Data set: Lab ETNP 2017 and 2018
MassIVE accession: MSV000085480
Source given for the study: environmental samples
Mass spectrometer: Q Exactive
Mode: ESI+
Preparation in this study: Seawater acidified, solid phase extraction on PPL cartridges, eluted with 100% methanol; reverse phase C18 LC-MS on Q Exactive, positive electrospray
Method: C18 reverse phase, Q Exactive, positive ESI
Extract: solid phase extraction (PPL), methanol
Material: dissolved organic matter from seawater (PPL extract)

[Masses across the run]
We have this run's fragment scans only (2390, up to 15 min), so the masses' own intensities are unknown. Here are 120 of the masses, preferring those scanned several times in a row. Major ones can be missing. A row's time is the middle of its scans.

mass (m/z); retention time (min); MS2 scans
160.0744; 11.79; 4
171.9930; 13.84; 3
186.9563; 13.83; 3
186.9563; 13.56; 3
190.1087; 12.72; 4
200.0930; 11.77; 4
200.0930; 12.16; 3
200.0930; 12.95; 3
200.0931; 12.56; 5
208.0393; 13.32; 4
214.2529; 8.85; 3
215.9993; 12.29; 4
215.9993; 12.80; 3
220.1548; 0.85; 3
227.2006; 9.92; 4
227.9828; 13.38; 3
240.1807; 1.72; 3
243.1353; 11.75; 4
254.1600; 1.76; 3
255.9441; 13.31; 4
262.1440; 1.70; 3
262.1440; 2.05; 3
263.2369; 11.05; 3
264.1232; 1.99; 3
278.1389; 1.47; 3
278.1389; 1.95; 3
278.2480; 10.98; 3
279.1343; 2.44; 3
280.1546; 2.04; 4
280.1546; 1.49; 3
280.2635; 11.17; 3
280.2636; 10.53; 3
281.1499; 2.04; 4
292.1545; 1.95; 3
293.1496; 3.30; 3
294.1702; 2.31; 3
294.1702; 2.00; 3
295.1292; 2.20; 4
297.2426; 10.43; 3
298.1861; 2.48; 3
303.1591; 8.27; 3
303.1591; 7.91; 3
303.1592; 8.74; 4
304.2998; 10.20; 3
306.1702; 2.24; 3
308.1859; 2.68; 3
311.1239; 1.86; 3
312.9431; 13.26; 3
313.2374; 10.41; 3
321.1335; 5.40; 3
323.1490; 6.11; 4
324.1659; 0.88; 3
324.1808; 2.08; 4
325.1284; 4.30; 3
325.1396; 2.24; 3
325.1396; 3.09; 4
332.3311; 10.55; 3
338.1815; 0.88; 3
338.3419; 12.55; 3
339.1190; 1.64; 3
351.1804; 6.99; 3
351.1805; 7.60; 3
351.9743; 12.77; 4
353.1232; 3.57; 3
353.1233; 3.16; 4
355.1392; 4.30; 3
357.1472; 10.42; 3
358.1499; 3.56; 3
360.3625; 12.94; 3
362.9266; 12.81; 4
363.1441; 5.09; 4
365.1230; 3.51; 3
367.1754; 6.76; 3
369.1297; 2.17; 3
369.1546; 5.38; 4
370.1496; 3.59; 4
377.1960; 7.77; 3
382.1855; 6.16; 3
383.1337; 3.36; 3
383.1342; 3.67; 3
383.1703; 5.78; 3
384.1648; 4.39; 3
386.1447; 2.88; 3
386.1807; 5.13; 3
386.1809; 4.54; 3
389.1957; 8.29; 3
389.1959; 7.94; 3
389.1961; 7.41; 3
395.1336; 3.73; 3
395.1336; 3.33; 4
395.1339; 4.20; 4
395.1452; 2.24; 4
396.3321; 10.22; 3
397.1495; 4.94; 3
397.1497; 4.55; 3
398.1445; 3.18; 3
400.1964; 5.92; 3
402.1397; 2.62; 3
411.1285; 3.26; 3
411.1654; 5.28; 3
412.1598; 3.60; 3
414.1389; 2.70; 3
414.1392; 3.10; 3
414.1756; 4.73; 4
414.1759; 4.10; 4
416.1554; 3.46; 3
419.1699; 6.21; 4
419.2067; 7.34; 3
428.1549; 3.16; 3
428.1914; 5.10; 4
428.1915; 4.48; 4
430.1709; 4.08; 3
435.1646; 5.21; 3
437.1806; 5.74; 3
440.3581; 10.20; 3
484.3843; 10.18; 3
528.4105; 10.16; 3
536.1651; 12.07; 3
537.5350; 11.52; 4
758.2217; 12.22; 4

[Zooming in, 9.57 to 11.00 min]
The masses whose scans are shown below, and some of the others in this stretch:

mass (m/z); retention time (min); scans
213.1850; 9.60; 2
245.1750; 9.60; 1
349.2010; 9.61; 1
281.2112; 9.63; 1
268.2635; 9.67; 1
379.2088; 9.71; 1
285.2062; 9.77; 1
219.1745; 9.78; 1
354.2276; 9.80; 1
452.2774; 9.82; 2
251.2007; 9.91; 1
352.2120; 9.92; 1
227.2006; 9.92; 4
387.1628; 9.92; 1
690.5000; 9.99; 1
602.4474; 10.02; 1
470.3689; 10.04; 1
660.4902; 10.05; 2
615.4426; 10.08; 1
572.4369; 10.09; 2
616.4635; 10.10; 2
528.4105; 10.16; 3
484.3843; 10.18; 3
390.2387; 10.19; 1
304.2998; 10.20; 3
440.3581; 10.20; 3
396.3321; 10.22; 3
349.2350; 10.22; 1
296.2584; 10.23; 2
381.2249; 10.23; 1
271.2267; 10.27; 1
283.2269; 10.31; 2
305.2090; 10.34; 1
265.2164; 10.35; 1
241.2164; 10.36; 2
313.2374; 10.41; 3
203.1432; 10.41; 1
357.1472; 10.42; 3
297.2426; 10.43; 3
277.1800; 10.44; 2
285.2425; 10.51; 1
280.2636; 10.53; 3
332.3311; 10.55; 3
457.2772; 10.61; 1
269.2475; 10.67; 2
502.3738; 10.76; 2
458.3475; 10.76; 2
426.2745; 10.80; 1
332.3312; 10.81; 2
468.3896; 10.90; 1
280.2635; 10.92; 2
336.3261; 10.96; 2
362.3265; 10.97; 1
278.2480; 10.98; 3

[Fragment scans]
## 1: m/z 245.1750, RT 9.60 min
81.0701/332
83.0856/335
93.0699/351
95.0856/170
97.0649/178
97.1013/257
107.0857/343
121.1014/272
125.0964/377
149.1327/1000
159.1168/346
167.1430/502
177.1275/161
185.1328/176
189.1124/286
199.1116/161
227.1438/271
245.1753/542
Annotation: Ion C13H25O4+, likely [M+H]+ of C13H24O4; structure open. Estimated probability 0.90.
Peak assignments:
  m/z 81.0701 C6H9+
  m/z 83.0856 C6H11+
  m/z 93.0699 C7H9+
  m/z 95.0856 C7H11+
  m/z 97.0649 C6H9O+
  m/z 97.1013 C7H13+
  m/z 107.0857 C8H11+
  m/z 121.1014 C9H13+
  m/z 125.0964 C8H13O+
  m/z 149.1327 C11H17+
  m/z 159.1168 C12H15+
  m/z 167.1430 C11H19O+ loss of C2H6O3
  m/z 177.1275 C12H17O+
  m/z 189.1124 C9H17O4+ loss of C4H8
  m/z 245.1753 C13H25O4+ precursor
Structure candidates for C13H24O4 [M+H]+, most likely first:
  0.09 12-methoxy-12-oxododecanoic acid, COC(=O)CCCCCCCCCCC(=O)O
  0.03 Brassylic acid, O=C(O)CCCCCCCCCCCC(=O)O
  0.88 something else

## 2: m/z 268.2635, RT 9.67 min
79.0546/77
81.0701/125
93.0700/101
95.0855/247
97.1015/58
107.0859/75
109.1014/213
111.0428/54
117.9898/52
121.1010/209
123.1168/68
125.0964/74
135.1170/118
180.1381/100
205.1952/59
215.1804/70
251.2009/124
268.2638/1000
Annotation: The ion is C17H34NO+. Estimated probability 0.99.
Peak assignments:
  m/z 79.0546 C6H7+
  m/z 81.0701 C6H9+
  m/z 93.0700 C7H9+
  m/z 95.0855 C7H11+
  m/z 97.1015 C7H13+
  m/z 107.0859 C8H11+
  m/z 109.1014 C8H13+
  m/z 121.1010 C9H13+
  m/z 123.1168 C9H15+
  m/z 125.0964 C8H13O+
  m/z 135.1170 C10H15+
  m/z 205.1952 C15H25+
  m/z 268.2638 C17H34NO+ precursor

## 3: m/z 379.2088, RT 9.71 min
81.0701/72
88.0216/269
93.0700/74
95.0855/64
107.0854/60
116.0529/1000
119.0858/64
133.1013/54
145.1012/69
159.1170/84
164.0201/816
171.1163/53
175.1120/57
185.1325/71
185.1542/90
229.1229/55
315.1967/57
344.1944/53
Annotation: Small ions: 171.1163 C13H15+, 159.1170 C12H15+, 145.1012 C11H13+, 133.1013 C10H13+, 119.0858 C9H11+, 107.0854 C8H11+, 95.0855 C7H11+, 93.0700 C7H9+, 81.0701 C6H9+. Tentative formulas, best first: C17H35N2O3S2+, score 0.41. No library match.

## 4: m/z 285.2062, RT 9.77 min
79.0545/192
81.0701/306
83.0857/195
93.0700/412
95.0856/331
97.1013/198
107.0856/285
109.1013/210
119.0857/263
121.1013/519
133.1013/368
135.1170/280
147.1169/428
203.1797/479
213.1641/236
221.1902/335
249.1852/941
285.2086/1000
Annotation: Level 3: related to the [M+H]+ ion of 8-hydroxy-8-(3-octyloxiran-2-yl)octanoic acid, CCCCCCCCC1OC1C(O)CCCCCCC(=O)O, with -C2H6 (-30.0470 Da). 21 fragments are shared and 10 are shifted. Ion C16H29O4+, neutral C16H28O4. Treat the relationship as a lead only.
Peak assignments:
  m/z 79.0545 C6H7+
  m/z 81.0701 C6H9+
  m/z 83.0857 C6H11+
  m/z 93.0700 C7H9+
  m/z 95.0856 C7H11+
  m/z 97.1013 C7H13+
  m/z 107.0856 C8H11+
  m/z 109.1013 C8H13+
  m/z 119.0857 C9H11+
  m/z 121.1013 C9H13+
  m/z 135.1170 C10H15+
  m/z 147.1169 C11H15+
  m/z 203.1797 C15H23+
  m/z 213.1641 C16H21+
  m/z 221.1902 C15H25O+ loss of CH2O2 + H2O
  m/z 249.1852 C16H25O2+ loss of 2 H2O
  m/z 285.2086 C16H29O4+ precursor

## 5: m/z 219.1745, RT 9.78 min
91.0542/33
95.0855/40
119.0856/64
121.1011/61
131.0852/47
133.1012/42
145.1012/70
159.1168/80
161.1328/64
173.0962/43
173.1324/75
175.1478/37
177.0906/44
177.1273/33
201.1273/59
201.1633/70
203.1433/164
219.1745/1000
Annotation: The ion is C15H23O+. Estimated probability 1.00.
Peak assignments:
  m/z 91.0542 C7H7+
  m/z 95.0855 C7H11+
  m/z 119.0856 C9H11+
  m/z 121.1011 C9H13+ loss of C6H10O
  m/z 131.0852 C10H11+ loss of C5H12O
  m/z 133.1012 C10H13+ loss of C5H10O
  m/z 145.1012 C11H13+ loss of C4H10O
  m/z 159.1168 C12H15+ loss of C3H8O
  m/z 161.1328 C12H17+ loss of C3H6O
  m/z 173.1324 C13H17+ loss of C2H6O
  m/z 175.1478 C13H19+ loss of C2H4O
  m/z 177.1273 C12H17O+ loss of C3H6
  m/z 201.1633 C15H21+ loss of H2O
  m/z 203.1433 C14H19O+ loss of CH4
  m/z 219.1745 C15H23O+ precursor

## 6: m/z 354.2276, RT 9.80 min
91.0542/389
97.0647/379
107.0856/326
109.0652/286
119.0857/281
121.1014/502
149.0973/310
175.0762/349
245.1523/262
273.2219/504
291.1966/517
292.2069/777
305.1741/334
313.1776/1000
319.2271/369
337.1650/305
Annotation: Tentative composition C19H32NO5+. A better scan would help confirm this.

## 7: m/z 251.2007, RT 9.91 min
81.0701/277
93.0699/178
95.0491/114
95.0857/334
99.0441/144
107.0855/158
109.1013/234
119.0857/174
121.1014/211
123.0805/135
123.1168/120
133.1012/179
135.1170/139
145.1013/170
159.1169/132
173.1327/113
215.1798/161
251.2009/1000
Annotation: The ion is C16H27O2+. Estimated probability 1.00.
Peak assignments:
  m/z 81.0701 C6H9+
  m/z 93.0699 C7H9+
  m/z 95.0491 C6H7O+
  m/z 95.0857 C7H11+
  m/z 99.0441 C5H7O2+
  m/z 107.0855 C8H11+
  m/z 109.1013 C8H13+
  m/z 119.0857 C9H11+
  m/z 121.1014 C9H13+
  m/z 123.0805 C8H11O+
  m/z 123.1168 C9H15+
  m/z 133.1012 C10H13+
  m/z 135.1170 C10H15+
  m/z 173.1327 C13H17+
  m/z 215.1798 C16H23+ loss of 2 H2O
  m/z 251.2009 C16H27O2+ precursor

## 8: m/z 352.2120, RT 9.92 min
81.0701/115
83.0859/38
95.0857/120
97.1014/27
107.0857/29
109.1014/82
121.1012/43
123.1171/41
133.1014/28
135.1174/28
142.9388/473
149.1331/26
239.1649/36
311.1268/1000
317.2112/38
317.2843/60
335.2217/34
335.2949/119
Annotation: Tentative composition C19H30NO5+. Some main peaks are unassigned, so the spectrum may be mixed.

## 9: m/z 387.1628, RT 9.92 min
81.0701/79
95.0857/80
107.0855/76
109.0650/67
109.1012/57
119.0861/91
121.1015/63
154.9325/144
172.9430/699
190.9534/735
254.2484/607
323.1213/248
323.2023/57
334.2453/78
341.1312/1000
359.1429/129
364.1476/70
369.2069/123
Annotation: Small ions: 121.1015 C9H13+, 119.0861 C9H11+, 109.1012 C8H13+, 109.0650 C7H9O+, 107.0855 C8H11+, 95.0857 C7H11+, 81.0701 C6H9+. No formula scored well. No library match.

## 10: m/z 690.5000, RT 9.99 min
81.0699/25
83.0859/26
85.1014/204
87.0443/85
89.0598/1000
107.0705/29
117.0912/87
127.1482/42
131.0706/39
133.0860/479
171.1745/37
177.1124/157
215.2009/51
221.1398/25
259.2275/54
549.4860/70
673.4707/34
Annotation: Tentatively CCCCCCCCCOCCOCCOCCOCCOCCOCCOCCOCCOCCOCCOCCOCCO (C33H68O13, [M+NH4]+). Estimated probability 0.51. Likely class: Organooxygen compounds.
Peak assignments:
  m/z 85.1014 C6H13+
  m/z 87.0443 C4H7O2+
  m/z 89.0598 C4H9O2+
  m/z 117.0912 C6H13O2+
  m/z 127.1482 C9H19+
  m/z 133.0860 C6H13O3+
  m/z 177.1124 C8H17O4+
  m/z 215.2009 C13H27O2+
  m/z 259.2275 C15H31O3+
Structure candidates for C33H68O13 [M+NH4]+, most likely first:
  0.51 CCCCCCCCCOCCOCCOCCOCCOCCOCCOCCOCCOCCOCCOCCOCCO
  0.49 something else

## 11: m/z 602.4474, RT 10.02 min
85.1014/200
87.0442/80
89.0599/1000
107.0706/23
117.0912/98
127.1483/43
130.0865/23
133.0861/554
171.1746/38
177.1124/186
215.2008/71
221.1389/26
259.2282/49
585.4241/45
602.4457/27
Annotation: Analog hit: Polidocanol | CCCCCCCCCCCCOCCOCCOCCOCCOCCOCCOCCOCCOCCO | [M+NH4]+ | delta +1.9793 | +O -CH2. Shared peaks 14, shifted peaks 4. Formula C29H60O11, [M+NH4]+. Treat the relationship as a lead only.
Peak assignments:
  m/z 85.1014 C6H13+
  m/z 87.0442 C4H7O2+
  m/z 89.0599 C4H9O2+
  m/z 107.0706 C4H11O3+
  m/z 117.0912 C6H13O2+
  m/z 127.1483 C9H19+
  m/z 133.0861 C6H13O3+
  m/z 171.1746 C11H23O+
  m/z 177.1124 C8H17O4+
  m/z 215.2008 C13H27O2+
  m/z 221.1389 C10H21O5+
  m/z 602.4457 C29H64NO11+ precursor

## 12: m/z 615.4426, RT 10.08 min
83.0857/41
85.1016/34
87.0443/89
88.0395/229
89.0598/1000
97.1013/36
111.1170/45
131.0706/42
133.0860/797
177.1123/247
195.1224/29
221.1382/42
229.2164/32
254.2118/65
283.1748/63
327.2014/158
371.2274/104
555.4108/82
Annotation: Small ions: 133.0860 C6H13O3+, 89.0598 C4H9O2+, 88.0395 C3H6NO2+, 87.0443 C4H7O2+. Commonly read as 133.0860 (polyethylene glycol unit), 89.0598 (polyethylene glycol unit), though other structures fit. Tentative formulas, best first: C29H63N2O11+, score 0.09. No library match.

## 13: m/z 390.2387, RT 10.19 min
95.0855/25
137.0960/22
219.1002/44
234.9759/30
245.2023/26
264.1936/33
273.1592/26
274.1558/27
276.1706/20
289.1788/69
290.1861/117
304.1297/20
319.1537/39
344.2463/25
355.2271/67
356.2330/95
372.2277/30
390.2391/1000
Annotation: Tentative composition C21H32N3O4+. Estimated probability 0.59.
Peak assignments:
  m/z 95.0855 C7H11+
  m/z 137.0960 C9H13O+
  m/z 219.1002 C11H13N3O2+•
  m/z 245.2023 C16H25N2+
  m/z 273.1592 C16H21N2O2+
  m/z 274.1558 C15H20N3O2+
  m/z 276.1706 C15H22N3O2+
  m/z 289.1788 C16H23N3O2+•
  m/z 290.1861 C16H24N3O2+
  m/z 304.1297 C15H18N3O4+ loss of C6H14
  m/z 319.1537 C16H21N3O4+•
  m/z 372.2277 C21H30N3O3+ loss of H2O
  m/z 390.2391 C21H32N3O4+ precursor

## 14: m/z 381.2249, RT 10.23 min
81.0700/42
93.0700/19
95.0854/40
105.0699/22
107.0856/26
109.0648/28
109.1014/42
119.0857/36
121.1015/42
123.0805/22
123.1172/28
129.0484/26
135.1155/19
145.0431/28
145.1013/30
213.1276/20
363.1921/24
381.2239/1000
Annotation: Ion C19H34NaO6+, likely [M+Na]+ of C19H34O6; structure open. Estimated probability 0.91. Likely class: Fatty Acyls. This ion alone may not settle the call.
Peak assignments:
  m/z 81.0700 C6H9+
  m/z 93.0700 C7H9+
  m/z 95.0854 C7H11+
  m/z 105.0699 C8H9+
  m/z 107.0856 C8H11+
  m/z 109.0648 C7H9O+
  m/z 109.1014 C8H13+
  m/z 119.0857 C9H11+
  m/z 121.1015 C9H13+
  m/z 123.0805 C8H11O+
  m/z 123.1172 C9H15+
  m/z 145.1013 C11H13+
  m/z 381.2239 C19H34NaO6+ precursor

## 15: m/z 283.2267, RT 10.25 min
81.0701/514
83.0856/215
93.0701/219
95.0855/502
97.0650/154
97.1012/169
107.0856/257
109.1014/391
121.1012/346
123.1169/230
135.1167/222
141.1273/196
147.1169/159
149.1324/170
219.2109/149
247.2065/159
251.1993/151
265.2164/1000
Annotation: The ion is C17H31O3+. Estimated probability 0.99.
Peak assignments:
  m/z 81.0701 C6H9+
  m/z 83.0856 C6H11+
  m/z 93.0701 C7H9+
  m/z 95.0855 C7H11+
  m/z 97.0650 C6H9O+
  m/z 97.1012 C7H13+
  m/z 107.0856 C8H11+
  m/z 109.1014 C8H13+
  m/z 121.1012 C9H13+
  m/z 123.1169 C9H15+
  m/z 135.1167 C10H15+
  m/z 141.1273 C9H17O+
  m/z 147.1169 C11H15+
  m/z 149.1324 C11H17+
  m/z 219.2109 C16H27+ loss of CH2O2 + H2O
  m/z 247.2065 C17H27O+ loss of 2 H2O
  m/z 265.2164 C17H29O2+ loss of H2O

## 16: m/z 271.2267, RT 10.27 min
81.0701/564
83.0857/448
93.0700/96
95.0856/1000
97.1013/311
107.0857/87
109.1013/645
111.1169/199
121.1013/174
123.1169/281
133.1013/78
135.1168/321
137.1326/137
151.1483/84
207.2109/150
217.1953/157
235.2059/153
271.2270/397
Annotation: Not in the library, but it fragments like 8-hydroxy-8-(3-octyloxiran-2-yl)octanoic acid (CCCCCCCCC1OC1C(O)CCCCCCC(=O)O) offset by -44.0262 = -C2H4O. (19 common, 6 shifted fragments) So [M+H]+ of C16H30O3. Treat the relationship as a lead only.
Peak assignments:
  m/z 81.0701 C6H9+
  m/z 83.0857 C6H11+
  m/z 93.0700 C7H9+
  m/z 95.0856 C7H11+
  m/z 97.1013 C7H13+
  m/z 107.0857 C8H11+
  m/z 109.1013 C8H13+
  m/z 111.1169 C8H15+
  m/z 121.1013 C9H13+
  m/z 123.1169 C9H15+
  m/z 135.1168 C10H15+
  m/z 137.1326 C10H17+
  m/z 207.2109 C15H27+ loss of CH2O2 + H2O
  m/z 217.1953 C16H25+ loss of 3 H2O
  m/z 235.2059 C16H27O+ loss of 2 H2O
  m/z 271.2270 C16H31O3+ precursor

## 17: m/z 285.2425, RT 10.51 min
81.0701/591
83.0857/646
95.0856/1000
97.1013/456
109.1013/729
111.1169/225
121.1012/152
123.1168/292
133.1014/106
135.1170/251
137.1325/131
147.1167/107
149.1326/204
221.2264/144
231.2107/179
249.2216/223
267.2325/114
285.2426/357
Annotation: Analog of 8-hydroxy-8-(3-octyloxiran-2-yl)octanoic acid (CCCCCCCCC1OC1C(O)CCCCCCC(=O)O); mass difference -30.0106, -CH2O. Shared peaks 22, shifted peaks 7. Formula C17H32O3, [M+H]+. The link is tentative.
Peak assignments:
  m/z 81.0701 C6H9+
  m/z 83.0857 C6H11+
  m/z 95.0856 C7H11+
  m/z 97.1013 C7H13+
  m/z 109.1013 C8H13+
  m/z 111.1169 C8H15+
  m/z 121.1012 C9H13+
  m/z 123.1168 C9H15+
  m/z 133.1014 C10H13+
  m/z 135.1170 C10H15+
  m/z 137.1325 C10H17+
  m/z 147.1167 C11H15+
  m/z 149.1326 C11H17+
  m/z 221.2264 C16H29+ loss of CH2O2 + H2O
  m/z 231.2107 C17H27+ loss of 3 H2O
  m/z 249.2216 C17H29O+ loss of 2 H2O
  m/z 285.2426 C17H33O3+ precursor

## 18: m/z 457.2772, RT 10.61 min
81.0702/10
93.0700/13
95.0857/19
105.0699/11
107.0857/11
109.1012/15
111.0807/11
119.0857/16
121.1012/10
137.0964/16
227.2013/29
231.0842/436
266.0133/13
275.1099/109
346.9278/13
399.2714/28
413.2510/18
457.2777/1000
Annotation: Tentative composition C22H42NaO8+. Estimated probability 0.57.
Peak assignments:
  m/z 95.0857 C7H11+
  m/z 227.2013 C14H27O2+
  m/z 231.0842 C8H16NaO6+
  m/z 275.1099 C10H20NaO7+
  m/z 399.2714 C20H40NaO6+ loss of C2H2O2
  m/z 413.2510 C20H38NaO7+ loss of C2H4O
  m/z 457.2777 C22H42NaO8+ precursor

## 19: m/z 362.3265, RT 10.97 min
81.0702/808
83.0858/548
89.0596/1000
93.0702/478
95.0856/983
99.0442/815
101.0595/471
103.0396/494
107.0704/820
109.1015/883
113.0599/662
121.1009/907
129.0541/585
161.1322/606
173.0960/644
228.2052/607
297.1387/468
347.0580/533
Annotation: Tentative composition C20H44NO4+. Estimated probability 0.58.
Peak assignments:
  m/z 81.0702 C6H9+
  m/z 83.0858 C6H11+
  m/z 93.0702 C7H9+
  m/z 95.0856 C7H11+
  m/z 99.0442 C5H7O2+
  m/z 101.0595 C5H9O2+
  m/z 103.0396 C4H7O3+
  m/z 107.0704 C4H11O3+
  m/z 109.1015 C8H13+
  m/z 113.0599 C6H9O2+
  m/z 121.1009 C9H13+
  m/z 129.0541 C6H9O3+
  m/z 161.1322 C12H17+

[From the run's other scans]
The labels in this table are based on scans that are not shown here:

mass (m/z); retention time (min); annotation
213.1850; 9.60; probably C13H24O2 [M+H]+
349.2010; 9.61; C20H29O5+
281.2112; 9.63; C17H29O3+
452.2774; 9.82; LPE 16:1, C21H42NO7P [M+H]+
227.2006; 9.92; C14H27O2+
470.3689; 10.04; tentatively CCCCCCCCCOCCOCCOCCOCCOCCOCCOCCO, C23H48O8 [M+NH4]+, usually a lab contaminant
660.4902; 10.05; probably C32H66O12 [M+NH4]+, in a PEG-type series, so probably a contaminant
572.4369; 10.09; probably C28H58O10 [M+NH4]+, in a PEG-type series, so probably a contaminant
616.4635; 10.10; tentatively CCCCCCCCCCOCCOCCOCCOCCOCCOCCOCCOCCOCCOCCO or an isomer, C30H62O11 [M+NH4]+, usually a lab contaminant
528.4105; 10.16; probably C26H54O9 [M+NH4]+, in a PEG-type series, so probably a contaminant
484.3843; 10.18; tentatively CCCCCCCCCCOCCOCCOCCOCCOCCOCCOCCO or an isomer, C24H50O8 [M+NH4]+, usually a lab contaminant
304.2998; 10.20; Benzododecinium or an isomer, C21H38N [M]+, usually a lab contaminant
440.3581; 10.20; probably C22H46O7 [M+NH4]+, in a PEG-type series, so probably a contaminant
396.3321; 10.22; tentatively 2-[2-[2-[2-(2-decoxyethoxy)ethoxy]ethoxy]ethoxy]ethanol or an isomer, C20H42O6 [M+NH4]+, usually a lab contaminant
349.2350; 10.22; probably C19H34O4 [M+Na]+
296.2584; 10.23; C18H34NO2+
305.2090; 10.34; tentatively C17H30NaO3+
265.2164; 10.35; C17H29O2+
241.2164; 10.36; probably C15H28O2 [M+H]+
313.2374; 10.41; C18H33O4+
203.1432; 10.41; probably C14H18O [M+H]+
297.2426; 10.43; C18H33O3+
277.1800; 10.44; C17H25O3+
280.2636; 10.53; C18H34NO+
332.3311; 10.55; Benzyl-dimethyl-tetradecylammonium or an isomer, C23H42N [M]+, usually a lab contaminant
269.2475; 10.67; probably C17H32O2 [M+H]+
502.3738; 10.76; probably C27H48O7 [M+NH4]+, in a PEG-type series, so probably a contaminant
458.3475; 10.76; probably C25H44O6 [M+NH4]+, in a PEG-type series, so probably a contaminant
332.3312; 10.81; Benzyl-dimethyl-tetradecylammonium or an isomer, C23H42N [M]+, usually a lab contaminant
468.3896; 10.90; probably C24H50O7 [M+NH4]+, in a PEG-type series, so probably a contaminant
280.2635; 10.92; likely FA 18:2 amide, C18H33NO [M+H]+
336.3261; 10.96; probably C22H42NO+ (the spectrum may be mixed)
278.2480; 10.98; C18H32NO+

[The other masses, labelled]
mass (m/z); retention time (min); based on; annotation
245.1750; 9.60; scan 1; probably C13H24O4 [M+H]+
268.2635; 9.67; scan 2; C17H34NO+
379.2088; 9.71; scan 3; unlabelled
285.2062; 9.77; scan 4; probably C16H28O4 [M+H]+
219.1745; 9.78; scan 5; C15H23O+
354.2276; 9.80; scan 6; tentatively C19H32NO5+
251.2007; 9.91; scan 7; C16H27O2+
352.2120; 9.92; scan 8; tentatively C19H30NO5+ (the spectrum may be mixed)
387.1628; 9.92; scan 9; unlabelled
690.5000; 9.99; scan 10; tentatively CCCCCCCCCOCCOCCOCCOCCOCCOCCOCCOCCOCCOCCOCCOCCO, C33H68O13 [M+NH4]+, usually a lab contaminant
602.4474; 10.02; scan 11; probably C29H60O11 [M+NH4]+
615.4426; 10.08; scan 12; unlabelled
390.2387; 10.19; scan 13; tentatively C21H32N3O4+
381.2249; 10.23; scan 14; probably C19H34O6 [M+Na]+
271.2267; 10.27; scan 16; probably C16H30O3 [M+H]+
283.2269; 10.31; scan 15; C17H31O3+
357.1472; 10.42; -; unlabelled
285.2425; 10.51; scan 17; probably C17H32O3 [M+H]+
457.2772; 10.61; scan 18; tentatively C22H42NaO8+
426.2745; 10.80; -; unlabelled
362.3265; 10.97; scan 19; tentatively C20H44NO4+